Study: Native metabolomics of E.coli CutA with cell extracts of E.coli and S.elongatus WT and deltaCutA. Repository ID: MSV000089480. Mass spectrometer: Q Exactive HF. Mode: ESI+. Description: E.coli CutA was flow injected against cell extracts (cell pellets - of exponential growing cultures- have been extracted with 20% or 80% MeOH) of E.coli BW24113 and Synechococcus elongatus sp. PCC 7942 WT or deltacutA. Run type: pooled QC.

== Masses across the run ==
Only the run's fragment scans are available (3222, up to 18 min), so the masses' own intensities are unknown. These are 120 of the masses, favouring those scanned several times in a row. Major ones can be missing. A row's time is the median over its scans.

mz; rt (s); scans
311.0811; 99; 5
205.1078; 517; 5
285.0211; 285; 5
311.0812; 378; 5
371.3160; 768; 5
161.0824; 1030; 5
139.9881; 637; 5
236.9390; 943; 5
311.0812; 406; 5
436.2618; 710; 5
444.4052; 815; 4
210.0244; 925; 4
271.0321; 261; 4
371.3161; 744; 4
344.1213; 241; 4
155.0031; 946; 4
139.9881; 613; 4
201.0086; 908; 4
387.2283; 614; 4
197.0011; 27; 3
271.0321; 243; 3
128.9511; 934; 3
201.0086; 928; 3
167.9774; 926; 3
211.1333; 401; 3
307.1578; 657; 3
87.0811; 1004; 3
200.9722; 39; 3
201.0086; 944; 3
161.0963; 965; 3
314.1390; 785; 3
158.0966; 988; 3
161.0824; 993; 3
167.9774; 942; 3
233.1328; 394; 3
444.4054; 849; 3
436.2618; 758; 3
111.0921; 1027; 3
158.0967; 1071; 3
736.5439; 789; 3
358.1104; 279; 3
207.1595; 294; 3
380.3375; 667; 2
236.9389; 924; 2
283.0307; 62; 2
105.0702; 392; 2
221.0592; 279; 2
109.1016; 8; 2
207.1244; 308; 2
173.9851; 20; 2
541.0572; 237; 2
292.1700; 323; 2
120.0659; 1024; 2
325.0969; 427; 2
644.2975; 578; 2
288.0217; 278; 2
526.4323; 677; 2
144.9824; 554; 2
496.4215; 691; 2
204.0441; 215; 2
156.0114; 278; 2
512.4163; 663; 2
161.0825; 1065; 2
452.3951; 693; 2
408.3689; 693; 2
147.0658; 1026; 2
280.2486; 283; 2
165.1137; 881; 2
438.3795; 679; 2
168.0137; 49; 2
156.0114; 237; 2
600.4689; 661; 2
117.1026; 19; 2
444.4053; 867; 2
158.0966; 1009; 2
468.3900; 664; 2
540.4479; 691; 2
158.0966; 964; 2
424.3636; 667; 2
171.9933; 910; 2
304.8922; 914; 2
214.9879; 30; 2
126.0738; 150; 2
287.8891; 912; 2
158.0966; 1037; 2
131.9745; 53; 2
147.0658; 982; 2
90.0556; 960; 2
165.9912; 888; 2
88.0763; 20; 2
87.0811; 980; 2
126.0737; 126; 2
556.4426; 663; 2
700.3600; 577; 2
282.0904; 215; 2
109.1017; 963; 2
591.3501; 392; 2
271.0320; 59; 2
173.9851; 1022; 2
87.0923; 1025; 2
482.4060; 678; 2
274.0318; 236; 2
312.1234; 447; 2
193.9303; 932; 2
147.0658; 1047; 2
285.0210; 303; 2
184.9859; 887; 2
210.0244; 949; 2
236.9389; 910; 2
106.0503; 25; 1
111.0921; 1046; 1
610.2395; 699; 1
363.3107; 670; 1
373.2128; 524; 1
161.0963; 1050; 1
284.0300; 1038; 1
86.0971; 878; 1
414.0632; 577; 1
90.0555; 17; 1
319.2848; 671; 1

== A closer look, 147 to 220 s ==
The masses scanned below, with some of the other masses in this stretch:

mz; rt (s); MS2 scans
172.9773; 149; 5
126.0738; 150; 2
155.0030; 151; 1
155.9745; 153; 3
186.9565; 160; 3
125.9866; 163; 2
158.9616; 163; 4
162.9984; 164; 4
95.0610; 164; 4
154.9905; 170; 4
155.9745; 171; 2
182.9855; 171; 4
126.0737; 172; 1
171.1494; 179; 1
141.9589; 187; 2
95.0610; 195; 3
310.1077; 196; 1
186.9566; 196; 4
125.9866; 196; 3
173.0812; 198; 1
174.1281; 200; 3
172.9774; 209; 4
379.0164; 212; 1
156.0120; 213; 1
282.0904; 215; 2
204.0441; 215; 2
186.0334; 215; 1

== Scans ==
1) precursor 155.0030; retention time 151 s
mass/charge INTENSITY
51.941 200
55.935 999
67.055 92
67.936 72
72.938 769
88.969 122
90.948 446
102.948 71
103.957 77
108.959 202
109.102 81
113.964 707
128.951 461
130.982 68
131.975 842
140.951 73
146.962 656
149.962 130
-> Reads as inorganic or metal-containing ion.

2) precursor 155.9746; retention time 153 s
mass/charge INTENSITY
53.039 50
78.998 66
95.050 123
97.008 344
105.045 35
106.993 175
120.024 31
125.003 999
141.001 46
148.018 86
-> Reads as inorganic or metal-containing ion. This scan alone may not settle the call.

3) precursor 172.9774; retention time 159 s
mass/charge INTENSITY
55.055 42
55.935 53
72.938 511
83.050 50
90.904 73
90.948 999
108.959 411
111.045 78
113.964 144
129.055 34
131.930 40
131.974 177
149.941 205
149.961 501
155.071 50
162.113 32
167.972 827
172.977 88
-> Reads as inorganic or metal-containing ion.

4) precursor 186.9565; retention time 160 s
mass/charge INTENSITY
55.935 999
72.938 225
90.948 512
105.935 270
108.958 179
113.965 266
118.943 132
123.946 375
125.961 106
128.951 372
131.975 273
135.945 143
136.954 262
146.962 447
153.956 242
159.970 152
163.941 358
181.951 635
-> Reads as inorganic or metal-containing ion.

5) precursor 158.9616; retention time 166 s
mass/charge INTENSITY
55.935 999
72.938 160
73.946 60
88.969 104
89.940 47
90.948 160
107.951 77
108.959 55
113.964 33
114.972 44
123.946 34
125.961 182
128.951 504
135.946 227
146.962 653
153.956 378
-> Reads as salt cluster ion.

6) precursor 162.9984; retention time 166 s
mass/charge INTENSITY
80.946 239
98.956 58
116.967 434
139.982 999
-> Reads as inorganic or metal-containing ion.

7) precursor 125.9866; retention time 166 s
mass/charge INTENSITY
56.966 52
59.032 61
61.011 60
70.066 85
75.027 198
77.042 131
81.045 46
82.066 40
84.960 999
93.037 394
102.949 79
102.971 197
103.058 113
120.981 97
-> Reads as inorganic or metal-containing ion.

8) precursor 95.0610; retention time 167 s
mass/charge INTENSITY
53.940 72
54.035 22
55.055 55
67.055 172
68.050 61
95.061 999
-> Best ion formula, uncertain: C5H7N2+.

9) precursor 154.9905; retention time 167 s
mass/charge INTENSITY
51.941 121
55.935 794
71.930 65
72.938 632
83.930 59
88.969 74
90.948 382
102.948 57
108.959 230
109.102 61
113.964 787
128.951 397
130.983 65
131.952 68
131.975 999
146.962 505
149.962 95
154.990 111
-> Reads as inorganic or metal-containing ion.

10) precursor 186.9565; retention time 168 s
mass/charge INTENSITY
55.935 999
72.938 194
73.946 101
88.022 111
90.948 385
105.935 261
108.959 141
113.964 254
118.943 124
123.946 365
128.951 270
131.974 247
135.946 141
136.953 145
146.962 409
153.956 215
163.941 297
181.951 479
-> Reads as inorganic or metal-containing ion.

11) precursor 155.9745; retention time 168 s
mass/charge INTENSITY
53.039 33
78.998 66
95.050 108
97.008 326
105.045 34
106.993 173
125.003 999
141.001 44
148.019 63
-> Reads as inorganic or metal-containing ion. This scan alone may not settle the call.

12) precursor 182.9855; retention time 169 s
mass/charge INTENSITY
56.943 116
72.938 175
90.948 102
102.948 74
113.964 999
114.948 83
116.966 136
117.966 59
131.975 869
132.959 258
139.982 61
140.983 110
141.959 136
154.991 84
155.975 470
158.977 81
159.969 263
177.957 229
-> Reads as inorganic or metal-containing ion.

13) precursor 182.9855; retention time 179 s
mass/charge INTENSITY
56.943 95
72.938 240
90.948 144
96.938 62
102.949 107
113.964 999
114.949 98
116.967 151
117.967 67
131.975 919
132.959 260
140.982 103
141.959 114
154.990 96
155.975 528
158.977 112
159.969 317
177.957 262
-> Reads as inorganic or metal-containing ion.

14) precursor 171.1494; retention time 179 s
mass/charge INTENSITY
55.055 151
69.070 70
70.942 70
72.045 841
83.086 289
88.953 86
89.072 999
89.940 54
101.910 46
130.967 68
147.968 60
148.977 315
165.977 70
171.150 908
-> Ion C9H19N2O+, likely [M+H]+ of C9H18N2O; structure open.
Assigned peaks:
55.055 C4H7+
69.070 C5H9+
72.045 C3H6NO+
83.086 C6H11+
89.072 C3H9N2O+
171.150 precursor
Chance of each structure for C9H18N2O [M+H]+:
3-Cyclohexyl-1,1-dimethylurea, CN(C)C(=O)NC1CCCCC1 (27%)
other (73%)

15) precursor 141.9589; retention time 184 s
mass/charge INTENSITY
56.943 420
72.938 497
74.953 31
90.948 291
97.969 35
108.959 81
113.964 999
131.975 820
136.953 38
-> Reads as inorganic or metal-containing ion.

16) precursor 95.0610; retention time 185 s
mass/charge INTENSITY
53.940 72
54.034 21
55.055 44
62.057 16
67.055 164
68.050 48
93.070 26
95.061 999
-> Ion C5H7N2+, likely [M+H]+ of C5H6N2; structure open.

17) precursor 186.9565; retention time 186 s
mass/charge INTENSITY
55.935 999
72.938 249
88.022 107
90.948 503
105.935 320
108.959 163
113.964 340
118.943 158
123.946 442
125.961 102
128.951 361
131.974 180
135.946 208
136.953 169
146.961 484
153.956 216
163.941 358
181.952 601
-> Reads as inorganic or metal-containing ion.

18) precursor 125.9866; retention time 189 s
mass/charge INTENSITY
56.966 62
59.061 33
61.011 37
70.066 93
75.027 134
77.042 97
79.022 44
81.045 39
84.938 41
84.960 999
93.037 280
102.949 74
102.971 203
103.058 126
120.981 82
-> Reads as inorganic or metal-containing ion.

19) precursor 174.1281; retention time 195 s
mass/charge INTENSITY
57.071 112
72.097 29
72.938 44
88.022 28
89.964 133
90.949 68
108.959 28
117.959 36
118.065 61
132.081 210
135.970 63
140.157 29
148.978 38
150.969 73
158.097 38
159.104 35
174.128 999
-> Ion C12H16N+, likely [M+H]+ of C12H15N; structure open.

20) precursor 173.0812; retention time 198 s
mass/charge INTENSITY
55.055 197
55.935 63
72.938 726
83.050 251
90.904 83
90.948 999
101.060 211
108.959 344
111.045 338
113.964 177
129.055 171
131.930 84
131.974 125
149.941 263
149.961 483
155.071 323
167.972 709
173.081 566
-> Composition C8H13O4+; not identified further. May be an in-source fragment. Much of the strong signal is not assigned to this ion.

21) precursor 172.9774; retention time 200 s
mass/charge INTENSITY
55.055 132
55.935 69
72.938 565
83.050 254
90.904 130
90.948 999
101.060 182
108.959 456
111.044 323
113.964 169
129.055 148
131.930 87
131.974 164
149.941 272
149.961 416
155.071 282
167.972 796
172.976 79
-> Reads as inorganic or metal-containing ion.

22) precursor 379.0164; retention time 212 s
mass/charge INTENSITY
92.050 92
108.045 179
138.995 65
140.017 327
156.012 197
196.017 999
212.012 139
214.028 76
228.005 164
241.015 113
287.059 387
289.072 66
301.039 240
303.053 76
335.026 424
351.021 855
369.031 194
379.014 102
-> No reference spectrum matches. Formula: undetermined. Precursor loses CO to 351.021.

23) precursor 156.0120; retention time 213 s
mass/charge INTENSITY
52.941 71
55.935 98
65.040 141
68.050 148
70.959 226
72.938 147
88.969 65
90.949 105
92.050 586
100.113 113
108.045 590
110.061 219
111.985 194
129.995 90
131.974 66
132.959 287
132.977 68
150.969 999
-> Composition C6H6NO2S+; not identified further. Much of the strong signal is not assigned to this ion.

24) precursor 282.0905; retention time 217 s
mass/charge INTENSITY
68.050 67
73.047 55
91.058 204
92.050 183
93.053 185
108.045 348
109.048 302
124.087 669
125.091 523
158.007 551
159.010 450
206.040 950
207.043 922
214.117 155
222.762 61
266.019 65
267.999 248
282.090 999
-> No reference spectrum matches. Formula: undetermined.

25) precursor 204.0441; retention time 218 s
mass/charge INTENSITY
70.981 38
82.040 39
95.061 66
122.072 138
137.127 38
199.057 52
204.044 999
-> Ion C6H10N3O3S+, likely [M+H]+ of C6H9N3O3S; structure open. This scan alone may not settle the call.
Assigned peaks:
82.040 C3H4N3+
95.061 C5H7N2+
122.072 C6H8N3+
204.044 precursor

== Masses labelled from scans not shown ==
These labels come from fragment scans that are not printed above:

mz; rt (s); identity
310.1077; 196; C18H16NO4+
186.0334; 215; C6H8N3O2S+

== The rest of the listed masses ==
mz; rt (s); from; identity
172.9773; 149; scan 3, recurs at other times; probably an inorganic or metal-containing ion (perhaps background, or a peak's tail)
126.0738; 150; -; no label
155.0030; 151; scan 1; probably an inorganic or metal-containing ion
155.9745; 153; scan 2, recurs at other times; probably an inorganic or metal-containing ion (perhaps background, or a peak's tail)
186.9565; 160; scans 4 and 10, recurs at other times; probably an inorganic or metal-containing ion (perhaps background, or a peak's tail)
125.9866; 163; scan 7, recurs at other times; probably an inorganic or metal-containing ion (perhaps background, or a peak's tail)
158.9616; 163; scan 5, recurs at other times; probably a salt cluster ion (perhaps background, or a peak's tail)
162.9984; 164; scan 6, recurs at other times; probably an inorganic or metal-containing ion (perhaps background, or a peak's tail)
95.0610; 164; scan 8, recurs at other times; tentatively C5H7N2+ (perhaps background, or a peak's tail)
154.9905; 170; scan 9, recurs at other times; probably an inorganic or metal-containing ion (perhaps background, or a peak's tail)
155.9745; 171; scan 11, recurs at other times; probably an inorganic or metal-containing ion (perhaps background, or a peak's tail)
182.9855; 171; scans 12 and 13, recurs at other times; probably an inorganic or metal-containing ion (perhaps background, or a peak's tail)
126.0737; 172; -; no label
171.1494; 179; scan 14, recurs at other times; probably C9H18N2O [M+H]+ (perhaps background, or a peak's tail)
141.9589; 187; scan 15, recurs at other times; probably an inorganic or metal-containing ion (perhaps background, or a peak's tail)
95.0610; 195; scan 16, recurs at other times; probably C5H6N2 [M+H]+ (perhaps background, or a peak's tail)
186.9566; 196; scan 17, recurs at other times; probably an inorganic or metal-containing ion (perhaps background, or a peak's tail)
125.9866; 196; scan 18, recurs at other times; probably an inorganic or metal-containing ion (perhaps background, or a peak's tail)
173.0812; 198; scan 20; probably C8H13O4+ (the spectrum may be mixed)
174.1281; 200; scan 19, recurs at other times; probably C12H15N [M+H]+ (perhaps background, or a peak's tail)
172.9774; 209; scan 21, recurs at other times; probably an inorganic or metal-containing ion (perhaps background, or a peak's tail)
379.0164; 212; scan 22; no label
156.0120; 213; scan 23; probably C6H6NO2S+ (the spectrum may be mixed)
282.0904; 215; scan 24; no label
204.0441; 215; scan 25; probably C6H9N3O3S [M+H]+